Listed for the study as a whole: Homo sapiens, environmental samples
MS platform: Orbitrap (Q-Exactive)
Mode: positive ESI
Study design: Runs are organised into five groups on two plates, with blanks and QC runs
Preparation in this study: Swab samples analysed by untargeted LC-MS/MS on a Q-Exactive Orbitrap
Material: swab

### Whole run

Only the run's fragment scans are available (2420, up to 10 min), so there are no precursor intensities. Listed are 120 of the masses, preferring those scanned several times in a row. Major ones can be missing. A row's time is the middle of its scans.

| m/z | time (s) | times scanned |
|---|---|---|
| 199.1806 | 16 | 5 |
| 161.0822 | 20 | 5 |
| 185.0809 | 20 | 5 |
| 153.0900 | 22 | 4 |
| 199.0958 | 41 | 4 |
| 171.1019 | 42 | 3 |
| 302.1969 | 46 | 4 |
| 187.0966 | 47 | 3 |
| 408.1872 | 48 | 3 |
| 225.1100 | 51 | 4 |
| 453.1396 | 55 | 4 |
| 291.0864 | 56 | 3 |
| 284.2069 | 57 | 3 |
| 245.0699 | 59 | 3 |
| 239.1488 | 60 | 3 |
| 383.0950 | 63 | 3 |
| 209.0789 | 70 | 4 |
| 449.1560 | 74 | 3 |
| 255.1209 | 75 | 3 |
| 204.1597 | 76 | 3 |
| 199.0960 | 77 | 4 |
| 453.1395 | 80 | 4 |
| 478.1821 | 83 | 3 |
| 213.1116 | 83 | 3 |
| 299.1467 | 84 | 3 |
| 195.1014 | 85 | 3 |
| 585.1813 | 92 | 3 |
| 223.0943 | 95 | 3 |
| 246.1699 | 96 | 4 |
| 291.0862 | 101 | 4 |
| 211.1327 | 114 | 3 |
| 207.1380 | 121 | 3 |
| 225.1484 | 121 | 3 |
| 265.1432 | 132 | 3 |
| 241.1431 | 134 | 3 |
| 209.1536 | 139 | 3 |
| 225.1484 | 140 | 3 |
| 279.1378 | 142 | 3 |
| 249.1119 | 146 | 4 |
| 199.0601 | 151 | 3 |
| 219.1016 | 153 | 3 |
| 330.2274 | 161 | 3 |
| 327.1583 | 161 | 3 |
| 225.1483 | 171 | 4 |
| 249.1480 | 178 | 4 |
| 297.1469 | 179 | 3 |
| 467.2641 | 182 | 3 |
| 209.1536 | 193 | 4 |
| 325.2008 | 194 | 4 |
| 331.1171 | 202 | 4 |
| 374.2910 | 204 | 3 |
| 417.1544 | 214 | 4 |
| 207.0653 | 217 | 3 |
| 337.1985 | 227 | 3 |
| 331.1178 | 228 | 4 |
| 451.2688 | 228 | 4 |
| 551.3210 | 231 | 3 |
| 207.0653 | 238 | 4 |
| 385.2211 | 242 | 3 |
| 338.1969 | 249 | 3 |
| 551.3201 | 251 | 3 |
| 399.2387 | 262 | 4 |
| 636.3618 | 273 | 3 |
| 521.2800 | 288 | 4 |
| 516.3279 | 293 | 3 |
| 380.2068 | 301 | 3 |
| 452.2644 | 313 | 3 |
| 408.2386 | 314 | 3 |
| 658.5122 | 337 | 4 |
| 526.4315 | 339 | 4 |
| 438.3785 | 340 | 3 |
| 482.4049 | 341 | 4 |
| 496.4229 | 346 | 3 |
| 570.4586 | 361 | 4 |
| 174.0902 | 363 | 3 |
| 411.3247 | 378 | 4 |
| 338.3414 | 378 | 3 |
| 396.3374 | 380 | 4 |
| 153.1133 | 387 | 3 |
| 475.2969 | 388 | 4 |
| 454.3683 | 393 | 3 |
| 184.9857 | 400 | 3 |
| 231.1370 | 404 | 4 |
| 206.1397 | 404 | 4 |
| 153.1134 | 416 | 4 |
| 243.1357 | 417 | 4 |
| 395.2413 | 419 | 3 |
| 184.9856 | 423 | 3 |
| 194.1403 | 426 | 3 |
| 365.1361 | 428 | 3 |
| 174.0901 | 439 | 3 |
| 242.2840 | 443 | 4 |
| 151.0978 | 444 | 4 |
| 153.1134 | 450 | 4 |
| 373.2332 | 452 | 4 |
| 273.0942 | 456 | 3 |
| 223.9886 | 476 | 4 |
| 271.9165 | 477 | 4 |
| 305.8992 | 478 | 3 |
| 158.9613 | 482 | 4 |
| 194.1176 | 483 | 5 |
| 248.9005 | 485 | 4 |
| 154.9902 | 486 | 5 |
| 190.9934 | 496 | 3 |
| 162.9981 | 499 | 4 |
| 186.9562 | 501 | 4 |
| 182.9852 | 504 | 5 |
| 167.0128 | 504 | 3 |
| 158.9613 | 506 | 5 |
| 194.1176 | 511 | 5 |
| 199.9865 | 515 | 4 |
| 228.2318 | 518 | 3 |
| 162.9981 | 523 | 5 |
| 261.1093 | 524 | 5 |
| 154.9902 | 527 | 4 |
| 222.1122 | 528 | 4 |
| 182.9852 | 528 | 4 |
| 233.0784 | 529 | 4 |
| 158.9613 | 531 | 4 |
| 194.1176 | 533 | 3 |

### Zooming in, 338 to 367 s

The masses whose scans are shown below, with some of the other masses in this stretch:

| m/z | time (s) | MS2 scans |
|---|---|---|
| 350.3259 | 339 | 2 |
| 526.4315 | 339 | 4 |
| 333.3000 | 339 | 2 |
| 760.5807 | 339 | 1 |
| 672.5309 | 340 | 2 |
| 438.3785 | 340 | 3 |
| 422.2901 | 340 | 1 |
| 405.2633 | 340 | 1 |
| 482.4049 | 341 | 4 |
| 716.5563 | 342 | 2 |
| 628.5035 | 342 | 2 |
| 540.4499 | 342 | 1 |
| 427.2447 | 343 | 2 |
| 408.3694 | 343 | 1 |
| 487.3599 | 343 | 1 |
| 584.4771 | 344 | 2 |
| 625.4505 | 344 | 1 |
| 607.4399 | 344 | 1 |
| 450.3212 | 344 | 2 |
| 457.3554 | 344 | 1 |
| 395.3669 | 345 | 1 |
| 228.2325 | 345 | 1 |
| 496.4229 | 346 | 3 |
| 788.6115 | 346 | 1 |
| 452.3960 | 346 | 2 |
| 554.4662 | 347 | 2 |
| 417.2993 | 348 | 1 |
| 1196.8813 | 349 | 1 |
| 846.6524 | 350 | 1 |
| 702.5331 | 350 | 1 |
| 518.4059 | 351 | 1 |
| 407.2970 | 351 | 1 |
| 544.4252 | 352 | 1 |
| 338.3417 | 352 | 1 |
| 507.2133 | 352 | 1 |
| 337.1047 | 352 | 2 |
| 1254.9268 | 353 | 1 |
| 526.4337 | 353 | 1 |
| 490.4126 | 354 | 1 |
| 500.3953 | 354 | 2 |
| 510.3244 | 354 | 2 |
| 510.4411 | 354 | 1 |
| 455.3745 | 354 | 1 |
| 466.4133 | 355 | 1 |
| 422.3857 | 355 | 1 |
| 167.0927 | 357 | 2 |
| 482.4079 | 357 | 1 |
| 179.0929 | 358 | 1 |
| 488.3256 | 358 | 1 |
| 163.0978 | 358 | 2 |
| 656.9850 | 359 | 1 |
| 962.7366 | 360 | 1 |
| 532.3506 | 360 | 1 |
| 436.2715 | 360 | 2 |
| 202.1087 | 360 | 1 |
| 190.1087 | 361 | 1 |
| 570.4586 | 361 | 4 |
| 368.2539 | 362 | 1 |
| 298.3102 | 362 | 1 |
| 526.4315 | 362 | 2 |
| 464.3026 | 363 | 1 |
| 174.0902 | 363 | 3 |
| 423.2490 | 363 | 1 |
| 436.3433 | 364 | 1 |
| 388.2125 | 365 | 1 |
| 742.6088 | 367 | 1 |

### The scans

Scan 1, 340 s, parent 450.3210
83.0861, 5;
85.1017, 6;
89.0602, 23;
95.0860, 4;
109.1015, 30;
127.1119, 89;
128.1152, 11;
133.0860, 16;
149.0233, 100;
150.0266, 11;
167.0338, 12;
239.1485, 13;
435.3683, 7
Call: C26H44NO5+; most likely C26H40O5 as [M+NH4]+. No structure assigned. Estimated probability 0.83. Likely class: Benzene and substituted derivatives.
Fragment ions:
  83.0861: C6H11+
  85.1017: C6H13+
  95.0860: C7H11+
  109.1015: C8H13+
  127.1119: C8H15O+
  149.0233: C8H5O3+
  167.0338: C8H7O4+

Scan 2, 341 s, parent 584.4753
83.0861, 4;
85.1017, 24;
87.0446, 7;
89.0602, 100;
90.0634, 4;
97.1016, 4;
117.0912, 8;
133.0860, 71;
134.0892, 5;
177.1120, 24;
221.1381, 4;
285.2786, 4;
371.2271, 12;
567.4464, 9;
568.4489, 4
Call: Tentatively CCCCCCCCCCCCCCOCCOCCOCCOCCOCCOCCOCCOCCO or a related isomer (C30H62O9, [M+NH4]+). Estimated probability 0.64.
Fragment ions:
  83.0861: C6H11+
  85.1017: C6H13+
  87.0446: C4H7O2+
  89.0602: C4H9O2+
  97.1016: C7H13+
  117.0912: C6H13O2+
  177.1120: C8H17O4+
  221.1381: C10H21O5+
  285.2786: C18H37O2+
  371.2271: C16H35O9+
  567.4464: C30H63O9+ loss of NH3

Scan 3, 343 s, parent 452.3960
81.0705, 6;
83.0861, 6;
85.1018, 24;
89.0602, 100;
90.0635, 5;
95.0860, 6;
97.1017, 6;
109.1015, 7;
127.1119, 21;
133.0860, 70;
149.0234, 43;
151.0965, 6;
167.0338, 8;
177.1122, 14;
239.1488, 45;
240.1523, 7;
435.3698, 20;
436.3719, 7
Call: Tentatively CCCCCCCCCCCCCCOCCOCCOCCOCCOCCO or a related isomer (C24H50O6, [M+NH4]+). Estimated probability 0.52. Likely class: Organooxygen compounds.
Possible structures for C24H50O6 [M+NH4]+ (probability):
  CCCCCCCCCCCCCCOCCOCCOCCOCCOCCO 32%
  not listed 68%
Fragment ions:
  81.0705: C6H9+
  83.0861: C6H11+
  85.1018: C6H13+
  95.0860: C7H11+
  97.1017: C7H13+
  109.1015: C8H13+
  127.1119: C8H15O+
  151.0965: C6H15O4+
  239.1488: C10H23O6+
  435.3698: C24H51O6+ loss of NH3

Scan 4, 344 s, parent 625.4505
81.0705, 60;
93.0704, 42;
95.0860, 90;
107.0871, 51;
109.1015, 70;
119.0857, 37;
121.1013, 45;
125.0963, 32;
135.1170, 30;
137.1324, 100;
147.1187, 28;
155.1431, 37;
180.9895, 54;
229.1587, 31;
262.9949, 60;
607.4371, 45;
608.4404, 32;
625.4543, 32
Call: Tentative composition C32H65O11+. Another ion of the same compound would help confirm this. Estimated probability 0.67.
Fragment ions:
  81.0705: C6H9+
  93.0704: C7H9+
  95.0860: C7H11+
  109.1015: C8H13+
  119.0857: C9H11+
  135.1170: C10H15+
  137.1324: C10H17+
  155.1431: C10H19O+
  229.1587: C16H21O+
  625.4543: precursor

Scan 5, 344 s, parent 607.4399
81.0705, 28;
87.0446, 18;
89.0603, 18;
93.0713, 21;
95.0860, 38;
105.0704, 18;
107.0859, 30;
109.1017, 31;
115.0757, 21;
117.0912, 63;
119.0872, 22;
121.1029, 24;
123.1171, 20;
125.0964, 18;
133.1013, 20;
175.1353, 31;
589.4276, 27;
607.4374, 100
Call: Small ions: 123.1171 C9H15+, 117.0912 C6H13O2+, 115.0757 C6H11O2+, 109.1017 C8H13+, 107.0859 C8H11+, 105.0704 C8H9+, 95.0860 C7H11+, 89.0603 C4H9O2+, 87.0446 C4H7O2+, 81.0705 C6H9+.

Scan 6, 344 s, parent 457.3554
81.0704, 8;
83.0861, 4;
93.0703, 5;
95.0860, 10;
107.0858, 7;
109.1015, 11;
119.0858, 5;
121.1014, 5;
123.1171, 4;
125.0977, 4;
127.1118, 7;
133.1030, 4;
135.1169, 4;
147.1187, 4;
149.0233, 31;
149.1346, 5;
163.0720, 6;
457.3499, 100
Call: Small ions: 135.1169 C10H15+, 127.1118 C8H15O+, 123.1171 C9H15+, 119.0858 C9H11+, 109.1015 C8H13+, 107.0858 C8H11+, 95.0860 C7H11+, 93.0703 C7H9+, 83.0861 C6H11+, 81.0704 C6H9+.

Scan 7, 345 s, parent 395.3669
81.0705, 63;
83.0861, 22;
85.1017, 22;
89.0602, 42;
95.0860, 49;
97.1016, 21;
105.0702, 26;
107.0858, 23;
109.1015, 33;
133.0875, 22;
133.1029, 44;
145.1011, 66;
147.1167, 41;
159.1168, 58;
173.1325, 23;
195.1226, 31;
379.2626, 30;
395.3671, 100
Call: C29H47+; most likely C29H50O2 as [M+H-2H2O]+. No structure assigned. Estimated probability 0.83. Likely class: Steroids and steroid derivatives.
Fragment ions:
  81.0705: C6H9+
  83.0861: C6H11+
  85.1017: C6H13+
  95.0860: C7H11+
  97.1016: C7H13+
  105.0702: C8H9+
  107.0858: C8H11+
  109.1015: C8H13+
  145.1011: C11H13+
  147.1167: C11H15+
  159.1168: C12H15+
  173.1325: C13H17+
  395.3671: precursor

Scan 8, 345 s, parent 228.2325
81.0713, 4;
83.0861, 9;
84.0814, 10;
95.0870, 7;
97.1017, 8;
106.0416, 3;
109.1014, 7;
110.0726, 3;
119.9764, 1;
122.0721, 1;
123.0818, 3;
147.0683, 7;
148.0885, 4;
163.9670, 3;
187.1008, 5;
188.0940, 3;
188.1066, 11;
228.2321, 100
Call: C14H30NO+; most likely C14H29NO as [M+H]+. No structure assigned.

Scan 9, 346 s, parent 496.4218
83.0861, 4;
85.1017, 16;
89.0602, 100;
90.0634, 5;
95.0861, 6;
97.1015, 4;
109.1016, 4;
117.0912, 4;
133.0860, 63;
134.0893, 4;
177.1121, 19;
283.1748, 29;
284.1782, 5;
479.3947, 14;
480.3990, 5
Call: Tentatively 3,6,9,12,15,18-Hexaoxadotriacontan-1-ol, CCCCCCCCCCCCCCOCCOCCOCCOCCOCCOCCO or a related isomer (C26H54O7, [M+NH4]+). Estimated probability 0.58.
Fragment ions:
  83.0861: C6H11+
  85.1017: C6H13+
  95.0861: C7H11+
  97.1015: C7H13+
  109.1016: C8H13+
  117.0912: C6H13O2+
  283.1748: C12H27O7+
  479.3947: C26H55O7+ loss of NH3

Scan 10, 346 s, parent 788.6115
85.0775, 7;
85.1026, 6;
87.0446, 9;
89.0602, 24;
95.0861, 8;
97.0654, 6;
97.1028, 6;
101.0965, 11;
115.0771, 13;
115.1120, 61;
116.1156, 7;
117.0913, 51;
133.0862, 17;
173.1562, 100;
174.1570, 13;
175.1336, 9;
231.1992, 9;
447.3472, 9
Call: C40H86NO13+; most likely C40H82O13 as [M+NH4]+. No structure assigned. This scan alone may not settle the call. Estimated probability 0.85.
Possible structures for C40H82O13 [M+NH4]+ (probability):
  CCCCCCCCCCCCCCCCOCCOCCOCCOCCOCCOCCOCCOCCOCCOCCOCCOCCO 31%
  CCCCCCCCC(CCCCCC)COCCOCCOCCOCCOCCOCCOCCOCCOCCOCCOCCOCCO 4%
  CCCCCCCCCCCCC(CC)COCCOCCOCCOCCOCCOCCOCCOCCOCCOCCOCCOCCO 3%
  not listed 62%
Fragment ions:
  87.0446: C4H7O2+
  89.0602: C4H9O2+
  95.0861: C7H11+
  97.0654: C6H9O+
  101.0965: C6H13O+
  115.1120: C7H15O+
  117.0913: C6H13O2+
  175.1336: C9H19O3+

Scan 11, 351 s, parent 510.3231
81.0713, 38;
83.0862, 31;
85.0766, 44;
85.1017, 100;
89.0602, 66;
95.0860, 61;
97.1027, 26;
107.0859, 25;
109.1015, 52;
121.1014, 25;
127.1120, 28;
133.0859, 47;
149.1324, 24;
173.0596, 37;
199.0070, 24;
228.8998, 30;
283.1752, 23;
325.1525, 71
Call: Small ions: 149.1324 C11H17+, 127.1120 C8H15O+, 109.1015 C8H13+, 107.0859 C8H11+, 95.0860 C7H11+, 89.0602 C4H9O2+, 85.1017 C6H13+, 85.0766 C4H9N2+, 83.0862 C6H11+.

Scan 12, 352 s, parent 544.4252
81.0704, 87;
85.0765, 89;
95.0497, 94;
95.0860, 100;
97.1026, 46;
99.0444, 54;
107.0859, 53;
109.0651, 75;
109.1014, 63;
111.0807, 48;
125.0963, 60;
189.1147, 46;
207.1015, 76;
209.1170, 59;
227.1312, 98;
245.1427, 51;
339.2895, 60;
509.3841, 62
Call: Small ions: 111.0807 C7H11O+, 109.1014 C8H13+, 109.0651 C7H9O+, 107.0859 C8H11+, 99.0444 C5H7O2+, 95.0860 C7H11+, 95.0497 C6H7O+, 85.0765 C4H9N2+, 81.0704 C6H9+.

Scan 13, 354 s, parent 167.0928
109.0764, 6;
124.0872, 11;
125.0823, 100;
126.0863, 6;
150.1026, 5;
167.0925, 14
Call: C7H11N4O+; most likely C7H10N4O as [M+H]+. No structure assigned. Estimated probability 0.95. Likely class: Organonitrogen compounds.
Possible structures for C7H10N4O [M+H]+ (probability):
  CC(=O)Nc1nc(C)nc(C)n1 (in silico) 6%
  CC(=O)Nc1nnc(C)c(C)n1 (in silico) 5%
  N-[6-(methylamino)pyrimidin-4-yl]acetamide, CNc1cc(NC(C)=O)ncn1 4%
  not listed 85%
Fragment ions:
  109.0764: C6H9N2+ loss of CH2N2O
  124.0872: C6H10N3+ loss of HNCO
  125.0823: C5H9N4+ loss of C2H2O
  167.0925: precursor

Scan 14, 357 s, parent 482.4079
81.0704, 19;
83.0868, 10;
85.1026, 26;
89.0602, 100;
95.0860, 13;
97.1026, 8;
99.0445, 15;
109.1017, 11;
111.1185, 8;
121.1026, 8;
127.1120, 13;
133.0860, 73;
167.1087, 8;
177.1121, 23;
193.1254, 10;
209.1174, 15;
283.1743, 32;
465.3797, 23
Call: C25H56NO7+; most likely C25H52O7 as [M+NH4]+. No structure assigned. Estimated probability 0.93. Likely class: Organooxygen compounds.
Fragment ions:
  81.0704: C6H9+
  95.0860: C7H11+
  99.0445: C5H7O2+
  109.1017: C8H13+
  127.1120: C8H15O+
  209.1174: C12H17O3+
  283.1743: C12H27O7+ loss of C13H29N
  465.3797: C25H53O7+ loss of NH3

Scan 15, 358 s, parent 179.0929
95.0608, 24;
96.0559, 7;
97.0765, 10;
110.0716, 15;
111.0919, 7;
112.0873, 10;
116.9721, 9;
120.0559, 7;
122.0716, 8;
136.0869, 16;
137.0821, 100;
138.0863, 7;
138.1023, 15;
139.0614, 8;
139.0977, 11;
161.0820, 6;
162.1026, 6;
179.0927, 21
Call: Ion formula C8H11N4O+; adduct and structure open. Estimated probability 0.96.
Fragment ions:
  95.0608: C5H7N2+ loss of C3H4N2O
  96.0559: C4H6N3+ loss of C4H5NO
  97.0765: C5H9N2+ loss of C3H2N2O
  110.0716: C5H8N3+ loss of C3H3NO
  111.0919: C6H11N2+ loss of C2N2O
  112.0873: C5H10N3+ loss of C3HNO
  120.0559: C6H6N3+ loss of C2H5NO
  122.0716: C6H8N3+ loss of C2H3NO
  136.0869: C7H10N3+ loss of HNCO
  137.0821: C6H9N4+ loss of C2H2O
  139.0614: C5H7N4O+ loss of C3H4
  161.0820: C8H9N4+ loss of H2O
  179.0927: precursor

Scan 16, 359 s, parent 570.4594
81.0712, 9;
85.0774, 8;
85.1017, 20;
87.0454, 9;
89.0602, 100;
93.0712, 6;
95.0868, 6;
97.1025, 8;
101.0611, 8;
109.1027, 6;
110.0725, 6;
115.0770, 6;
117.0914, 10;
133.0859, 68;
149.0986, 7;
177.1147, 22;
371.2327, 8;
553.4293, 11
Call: Ion formula C29H64NO9+; adduct and structure open. Estimated probability 0.98.
Fragment ions:
  85.1017: C6H13+
  89.0602: C4H9O2+
  117.0914: C6H13O2+
  177.1147: C11H15NO+•
  553.4293: C29H61O9+ loss of NH3

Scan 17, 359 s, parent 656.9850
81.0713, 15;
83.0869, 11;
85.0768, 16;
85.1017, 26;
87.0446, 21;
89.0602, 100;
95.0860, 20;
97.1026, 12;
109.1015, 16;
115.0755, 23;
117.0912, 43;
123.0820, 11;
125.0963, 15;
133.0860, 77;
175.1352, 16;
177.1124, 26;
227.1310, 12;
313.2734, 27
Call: Small ions: 117.0912 C6H13O2+, 115.0755 C6H11O2+, 109.1015 C8H13+, 95.0860 C7H11+, 89.0602 C4H9O2+, 87.0446 C4H7O2+, 85.1017 C6H13+, 85.0768 C4H9N2+.

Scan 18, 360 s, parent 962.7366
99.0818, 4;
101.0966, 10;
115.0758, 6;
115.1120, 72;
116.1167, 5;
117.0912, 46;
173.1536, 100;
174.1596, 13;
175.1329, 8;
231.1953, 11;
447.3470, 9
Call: Tentative composition C49H104NO16+. Estimated probability 0.50.
Possible structures for C49H100O16 [M+NH4]+ (probability):
  CCCCOCC(C)OCC(C)OCC(C)OCC(C)OCC(C)OCC(C)OCC(C)OCC(C)OCC(C)OCC(C)OCC(C)OCC(C)OCC(C)OCC(C)OCC(C)O (in silico) 13%
  not listed 87%
Fragment ions:
  101.0966: C6H13O+
  115.0758: C6H11O2+
  115.1120: C7H15O+
  117.0912: C6H13O2+
  173.1536: C10H21O2+
  175.1329: C9H19O3+
  231.1953: C13H27O3+
  447.3470: C28H47O4+

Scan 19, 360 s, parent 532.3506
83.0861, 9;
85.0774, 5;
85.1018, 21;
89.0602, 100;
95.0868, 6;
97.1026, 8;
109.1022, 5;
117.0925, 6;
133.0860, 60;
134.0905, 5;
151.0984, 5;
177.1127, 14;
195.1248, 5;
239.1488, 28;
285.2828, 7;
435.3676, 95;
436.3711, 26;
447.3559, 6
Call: Tentatively CCCCCCCCCCCCCCOCCOCCOCCOCCOCCOS(=O)(=O)O or a related isomer (C24H50O9S, [M+NH4]+). Estimated probability 0.58. Likely class: Organic sulfuric acids and derivatives.
Fragment ions:
  83.0861: C6H11+
  85.1018: C6H13+
  89.0602: C4H9O2+
  109.1022: C8H13+
  177.1127: C8H17O4+
  239.1488: C10H23O6+
  435.3676: C24H51O6+ loss of H3NO3S

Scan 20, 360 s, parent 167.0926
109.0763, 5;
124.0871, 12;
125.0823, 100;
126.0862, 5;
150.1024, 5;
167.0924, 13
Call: C7H11N4O+; most likely C7H10N4O as [M+H]+. No structure assigned. Estimated probability 0.95.
Possible structures for C7H10N4O [M+H]+ (probability):
  CC(=O)Nc1nc(C)nc(C)n1 (in silico) 6%
  CC(=O)Nc1nnc(C)c(C)n1 (in silico) 5%
  N-[6-(methylamino)pyrimidin-4-yl]acetamide, CNc1cc(NC(C)=O)ncn1 4%
  not listed 85%
Fragment ions:
  109.0763: C6H9N2+ loss of CH2N2O
  124.0871: C6H10N3+ loss of HNCO
  125.0823: C5H9N4+ loss of C2H2O
  167.0924: precursor

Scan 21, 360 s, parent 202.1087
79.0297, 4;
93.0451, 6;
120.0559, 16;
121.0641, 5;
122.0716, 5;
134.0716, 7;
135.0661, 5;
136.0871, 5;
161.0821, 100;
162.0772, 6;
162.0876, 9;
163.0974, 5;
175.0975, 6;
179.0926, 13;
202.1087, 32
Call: Ion formula C10H12N5+; adduct and structure open. Estimated probability 0.99.
Fragment ions:
  79.0297: C4H3N2+ loss of C6H9N3
  93.0451: C5H5N2+ loss of C5H7N3
  120.0559: C6H6N3+ loss of C4H6N2
  122.0716: C6H8N3+ loss of C4H4N2
  134.0716: C7H8N3+ loss of C3H4N2
  136.0871: C7H10N3+ loss of C3H2N2
  161.0821: C8H9N4+ loss of C2H3N
  162.0772: C7H8N5+ loss of C3H4
  163.0974: C8H11N4+ loss of C2HN
  175.0975: C9H11N4+ loss of HCN
  202.1087: precursor

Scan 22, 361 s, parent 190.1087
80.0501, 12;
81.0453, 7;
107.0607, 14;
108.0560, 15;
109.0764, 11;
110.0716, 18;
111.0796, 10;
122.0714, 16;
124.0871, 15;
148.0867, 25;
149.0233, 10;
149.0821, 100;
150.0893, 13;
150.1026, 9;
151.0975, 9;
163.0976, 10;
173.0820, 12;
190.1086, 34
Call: Ion formula C9H12N5+; adduct and structure open. Estimated probability 0.97.
Fragment ions:
  80.0501: C5H6N+ loss of C4H6N4
  81.0453: C4H5N2+ loss of C5H7N3
  107.0607: C6H7N2+ loss of C3H5N3
  108.0560: C5H6N3+ loss of C4H6N2
  109.0764: C6H9N2+ loss of C3H3N3
  110.0716: C5H8N3+ loss of C4H4N2
  122.0714: C6H8N3+ loss of C3H4N2
  124.0871: C6H10N3+ loss of C3H2N2
  148.0867: C8H10N3+ loss of CH2N2
  149.0821: C7H9N4+ loss of C2H3N
  150.0893: C7H10N4+•
  150.1026: C8H12N3+ loss of CN2
  151.0975: C7H11N4+ loss of C2HN
  163.0976: C8H11N4+ loss of HCN
  173.0820: C9H9N4+ loss of NH3
  190.1086: precursor

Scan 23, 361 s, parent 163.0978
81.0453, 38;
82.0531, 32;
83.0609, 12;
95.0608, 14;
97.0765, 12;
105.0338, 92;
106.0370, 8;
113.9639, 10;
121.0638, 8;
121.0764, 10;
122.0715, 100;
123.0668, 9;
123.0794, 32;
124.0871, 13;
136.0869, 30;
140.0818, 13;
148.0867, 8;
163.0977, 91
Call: Ion formula C8H11N4+; adduct and structure open. Estimated probability 1.00.
Fragment ions:
  81.0453: C4H5N2+ loss of C4H6N2
  83.0609: C4H7N2+ loss of C4H4N2
  95.0608: C5H7N2+ loss of C3H4N2
  97.0765: C5H9N2+ loss of C3H2N2
  121.0764: C7H9N2+ loss of CH2N2
  122.0715: C6H8N3+ loss of C2H3N
  124.0871: C6H10N3+ loss of C2HN
  136.0869: C7H10N3+ loss of HCN
  163.0977: precursor

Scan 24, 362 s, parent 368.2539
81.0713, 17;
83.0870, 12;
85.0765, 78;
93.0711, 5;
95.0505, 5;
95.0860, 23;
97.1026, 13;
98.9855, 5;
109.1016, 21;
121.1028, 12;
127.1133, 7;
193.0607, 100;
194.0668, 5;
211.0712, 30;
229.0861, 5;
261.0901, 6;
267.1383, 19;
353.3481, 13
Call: Tentative composition C19H34N3O4+. Estimated probability 0.81.
Fragment ions:
  85.0765: C4H9N2+
  95.0860: C7H11+
  109.1016: C8H13+
  193.0607: C9H9N2O3+
  211.0712: C9H11N2O4+ loss of C10H23N

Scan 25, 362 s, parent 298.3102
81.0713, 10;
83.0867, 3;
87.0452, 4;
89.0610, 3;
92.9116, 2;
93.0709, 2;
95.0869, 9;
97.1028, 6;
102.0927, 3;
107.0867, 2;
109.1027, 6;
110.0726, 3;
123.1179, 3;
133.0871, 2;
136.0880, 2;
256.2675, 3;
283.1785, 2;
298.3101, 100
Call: Ion formula C19H40NO+; adduct and structure open.

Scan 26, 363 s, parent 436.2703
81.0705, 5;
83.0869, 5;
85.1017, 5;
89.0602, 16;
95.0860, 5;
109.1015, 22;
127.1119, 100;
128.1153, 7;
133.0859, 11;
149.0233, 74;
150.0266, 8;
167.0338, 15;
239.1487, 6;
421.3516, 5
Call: Small ions: 127.1119 C8H15O+, 109.1015 C8H13+, 89.0602 C4H9O2+, 85.1017 C6H13+. Candidate ion formulas, none certain: C24H38NO6+, score 0.48.

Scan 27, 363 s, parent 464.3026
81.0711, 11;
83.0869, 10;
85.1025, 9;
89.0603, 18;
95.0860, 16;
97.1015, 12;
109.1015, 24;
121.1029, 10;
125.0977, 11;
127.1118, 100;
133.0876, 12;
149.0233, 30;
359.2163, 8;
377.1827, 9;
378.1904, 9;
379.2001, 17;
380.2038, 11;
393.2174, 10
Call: Small ions: 127.1118 C8H15O+, 109.1015 C8H13+, 97.1015 C7H13+, 95.0860 C7H11+, 89.0603 C4H9O2+. Candidate ion formulas, none certain: C26H42NO6+, score 0.08.

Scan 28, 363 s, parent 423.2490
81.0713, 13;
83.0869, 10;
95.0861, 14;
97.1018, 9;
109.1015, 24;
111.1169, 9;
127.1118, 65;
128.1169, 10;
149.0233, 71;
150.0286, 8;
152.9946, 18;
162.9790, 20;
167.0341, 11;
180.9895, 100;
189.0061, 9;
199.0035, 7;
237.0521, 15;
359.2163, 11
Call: Tentative composition C20H40O7P+. This scan alone may not settle the call. Estimated probability 0.62.
Possible structures for C20H39O7P [M+H]+ (probability):
  dibutyl 2-dibutoxyphosphorylbutanedioate, CCCCOC(=O)CC(C(=O)OCCCC)P(=O)(OCCCC)OCCCC 21%
  (1,4-dioctoxy-1,4-dioxobutan-2-yl)phosphonic acid, CCCCCCCCOC(=O)CC(C(=O)OCCCCCCCC)P(=O)(O)O 6%
  not listed 73%
Fragment ions:
  95.0861: C7H11+
  97.1018: C7H13+
  109.1015: C8H13+
  111.1169: C8H15+
  127.1118: C8H15O+
  149.0233: C8H5O3+
  152.9946: C3H6O5P+
  162.9790: C4H4O5P+
  167.0341: C8H7O4+
  180.9895: C4H6O6P+
  237.0521: C8H14O6P+ loss of C12H26O

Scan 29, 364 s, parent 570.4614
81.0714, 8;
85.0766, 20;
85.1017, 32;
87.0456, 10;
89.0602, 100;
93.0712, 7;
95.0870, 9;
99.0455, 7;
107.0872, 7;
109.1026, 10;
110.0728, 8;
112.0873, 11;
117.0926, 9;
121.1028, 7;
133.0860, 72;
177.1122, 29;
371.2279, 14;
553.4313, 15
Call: C29H64NO9+; most likely C29H60O9 as [M+NH4]+. No structure assigned. Estimated probability 0.93. Likely class: Organooxygen compounds.
Fragment ions:
  85.1017: C6H13+
  89.0602: C4H9O2+
  177.1122: C8H17O4+
  371.2279: C16H35O9+ loss of C13H29N
  553.4313: C29H61O9+ loss of NH3

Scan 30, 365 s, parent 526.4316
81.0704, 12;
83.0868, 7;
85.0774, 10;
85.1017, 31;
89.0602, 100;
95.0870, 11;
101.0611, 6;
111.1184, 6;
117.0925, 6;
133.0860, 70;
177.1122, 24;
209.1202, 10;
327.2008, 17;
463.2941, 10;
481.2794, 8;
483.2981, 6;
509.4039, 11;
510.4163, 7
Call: C27H60NO8+; most likely C27H56O8 as [M+NH4]+. No structure assigned. Estimated probability 0.93.
Fragment ions:
  81.0704: C6H9+
  85.1017: C6H13+
  327.2008: C14H31O8+ loss of C13H29N
  509.4039: C27H57O8+ loss of NH3

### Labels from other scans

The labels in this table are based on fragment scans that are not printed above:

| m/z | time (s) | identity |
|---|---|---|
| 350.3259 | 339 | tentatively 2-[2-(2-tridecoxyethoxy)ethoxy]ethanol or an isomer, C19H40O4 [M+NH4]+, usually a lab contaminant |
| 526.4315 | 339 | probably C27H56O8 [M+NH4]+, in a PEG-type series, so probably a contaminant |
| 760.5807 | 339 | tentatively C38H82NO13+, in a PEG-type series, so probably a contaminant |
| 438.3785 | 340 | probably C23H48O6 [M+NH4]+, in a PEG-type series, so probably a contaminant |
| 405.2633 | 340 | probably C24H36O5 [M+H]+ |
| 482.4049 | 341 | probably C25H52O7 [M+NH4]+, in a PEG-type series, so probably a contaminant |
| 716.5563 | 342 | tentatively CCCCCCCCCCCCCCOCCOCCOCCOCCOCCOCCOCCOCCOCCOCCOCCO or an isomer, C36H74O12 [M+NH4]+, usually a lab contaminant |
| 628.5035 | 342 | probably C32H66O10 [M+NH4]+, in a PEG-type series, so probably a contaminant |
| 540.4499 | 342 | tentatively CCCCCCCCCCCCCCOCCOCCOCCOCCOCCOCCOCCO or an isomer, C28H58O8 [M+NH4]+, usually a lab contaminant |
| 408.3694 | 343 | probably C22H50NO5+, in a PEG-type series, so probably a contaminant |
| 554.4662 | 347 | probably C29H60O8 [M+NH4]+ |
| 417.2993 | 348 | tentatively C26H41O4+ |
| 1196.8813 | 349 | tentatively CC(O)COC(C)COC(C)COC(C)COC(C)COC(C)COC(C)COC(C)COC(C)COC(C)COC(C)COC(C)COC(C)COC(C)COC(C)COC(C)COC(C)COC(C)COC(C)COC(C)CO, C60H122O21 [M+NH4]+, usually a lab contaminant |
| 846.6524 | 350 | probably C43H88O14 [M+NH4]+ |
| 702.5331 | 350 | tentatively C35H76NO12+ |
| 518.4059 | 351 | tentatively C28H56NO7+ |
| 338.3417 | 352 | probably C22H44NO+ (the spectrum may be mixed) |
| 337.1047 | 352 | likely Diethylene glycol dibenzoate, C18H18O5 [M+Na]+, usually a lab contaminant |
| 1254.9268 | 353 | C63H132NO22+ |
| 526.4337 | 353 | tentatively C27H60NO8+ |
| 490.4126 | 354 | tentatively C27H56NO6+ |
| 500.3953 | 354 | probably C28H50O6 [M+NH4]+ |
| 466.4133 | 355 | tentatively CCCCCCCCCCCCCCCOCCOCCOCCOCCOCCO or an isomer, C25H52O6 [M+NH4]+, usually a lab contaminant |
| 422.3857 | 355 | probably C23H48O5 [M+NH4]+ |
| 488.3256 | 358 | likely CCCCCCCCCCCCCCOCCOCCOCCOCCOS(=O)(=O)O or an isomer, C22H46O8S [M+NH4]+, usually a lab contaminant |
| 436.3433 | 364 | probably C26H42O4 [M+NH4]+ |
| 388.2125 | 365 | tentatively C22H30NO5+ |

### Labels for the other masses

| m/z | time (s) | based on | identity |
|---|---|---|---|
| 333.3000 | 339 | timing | probably [M+H]+ of the molecule that gives 350.3259 (tentatively 2-[2-(2-tridecoxyethoxy)ethoxy]ethanol or an isomer), usually a lab contaminant |
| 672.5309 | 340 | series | likely an ethoxylated polymer, one of a series 44.026 Da apart in neutral mass |
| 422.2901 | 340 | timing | probably [M+NH4]+ of the molecule that gives 405.2633 (C24H36O5) |
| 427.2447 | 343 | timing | probably [M+Na]+ of the molecule that gives 405.2633 (C24H36O5) |
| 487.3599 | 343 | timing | probably [M+Na]+ of the molecule that gives 482.4049 (C25H52O7), in a PEG-type series, so probably a contaminant |
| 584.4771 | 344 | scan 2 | tentatively CCCCCCCCCCCCCCOCCOCCOCCOCCOCCOCCOCCOCCO or an isomer, C30H62O9 [M+NH4]+, usually a lab contaminant |
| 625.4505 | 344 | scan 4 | tentatively C32H65O11+ |
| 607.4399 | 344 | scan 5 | not assigned |
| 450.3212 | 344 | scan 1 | probably C26H40O5 [M+NH4]+ |
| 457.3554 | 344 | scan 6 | not assigned |
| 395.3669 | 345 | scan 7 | probably C29H50O2 [M+H-2H2O]+ |
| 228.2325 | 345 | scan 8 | probably C14H29NO [M+H]+ |
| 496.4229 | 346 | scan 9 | tentatively 3,6,9,12,15,18-Hexaoxadotriacontan-1-ol or an isomer, C26H54O7 [M+NH4]+, usually a lab contaminant |
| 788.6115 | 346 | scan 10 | probably C40H82O13 [M+NH4]+ |
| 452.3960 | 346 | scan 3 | tentatively CCCCCCCCCCCCCCOCCOCCOCCOCCOCCO or an isomer, C24H50O6 [M+NH4]+, usually a lab contaminant |
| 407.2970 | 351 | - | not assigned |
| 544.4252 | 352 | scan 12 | not assigned |
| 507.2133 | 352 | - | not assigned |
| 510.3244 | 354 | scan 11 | not assigned |
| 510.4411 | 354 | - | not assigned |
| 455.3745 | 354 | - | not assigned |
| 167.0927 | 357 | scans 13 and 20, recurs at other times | probably C7H10N4O [M+H]+ (perhaps background, or a peak's tail) |
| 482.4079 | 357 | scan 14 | probably C25H52O7 [M+NH4]+ |
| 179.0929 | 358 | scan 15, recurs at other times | C8H11N4O+ (perhaps background, or a peak's tail) |
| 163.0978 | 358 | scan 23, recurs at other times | C8H11N4+ (perhaps background, or a peak's tail) |
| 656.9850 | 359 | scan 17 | not assigned |
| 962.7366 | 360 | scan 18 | tentatively C49H104NO16+ |
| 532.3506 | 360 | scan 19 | tentatively CCCCCCCCCCCCCCOCCOCCOCCOCCOCCOS(=O)(=O)O or an isomer, C24H50O9S [M+NH4]+, usually a lab contaminant |
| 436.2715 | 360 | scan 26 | not assigned |
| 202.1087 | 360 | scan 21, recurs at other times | C10H12N5+ (perhaps background, or a peak's tail) |
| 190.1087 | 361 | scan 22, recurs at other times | C9H12N5+ (perhaps background, or a peak's tail) |
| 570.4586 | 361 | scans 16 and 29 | probably C29H60O9 [M+NH4]+ |
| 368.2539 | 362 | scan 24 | tentatively C19H34N3O4+ |
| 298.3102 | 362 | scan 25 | probably C19H40NO+ |
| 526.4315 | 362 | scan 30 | probably C27H56O8 [M+NH4]+ |
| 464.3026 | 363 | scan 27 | not assigned |
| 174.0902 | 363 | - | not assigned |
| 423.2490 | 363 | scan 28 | tentatively C20H40O7P+ |
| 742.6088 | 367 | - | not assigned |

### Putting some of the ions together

- At 339 s, 2 masses probably come from one molecule, tentatively 2-[2-(2-tridecoxyethoxy)ethoxy]ethanol or an isomer (C19H40O4), usually a lab contaminant: 350.3259 [M+NH4]+ and 333.3000 [M+H]+.
- At 340 s, 3 masses probably come from one molecule, C24H36O5: 405.2633 [M+H]+, 427.2447 [M+Na]+ and 422.2901 [M+NH4]+.
- At 341 s, 2 masses probably come from one molecule, C25H52O7, in a PEG-type series, so probably a contaminant: 482.4049 [M+NH4]+ and 487.3599 [M+Na]+.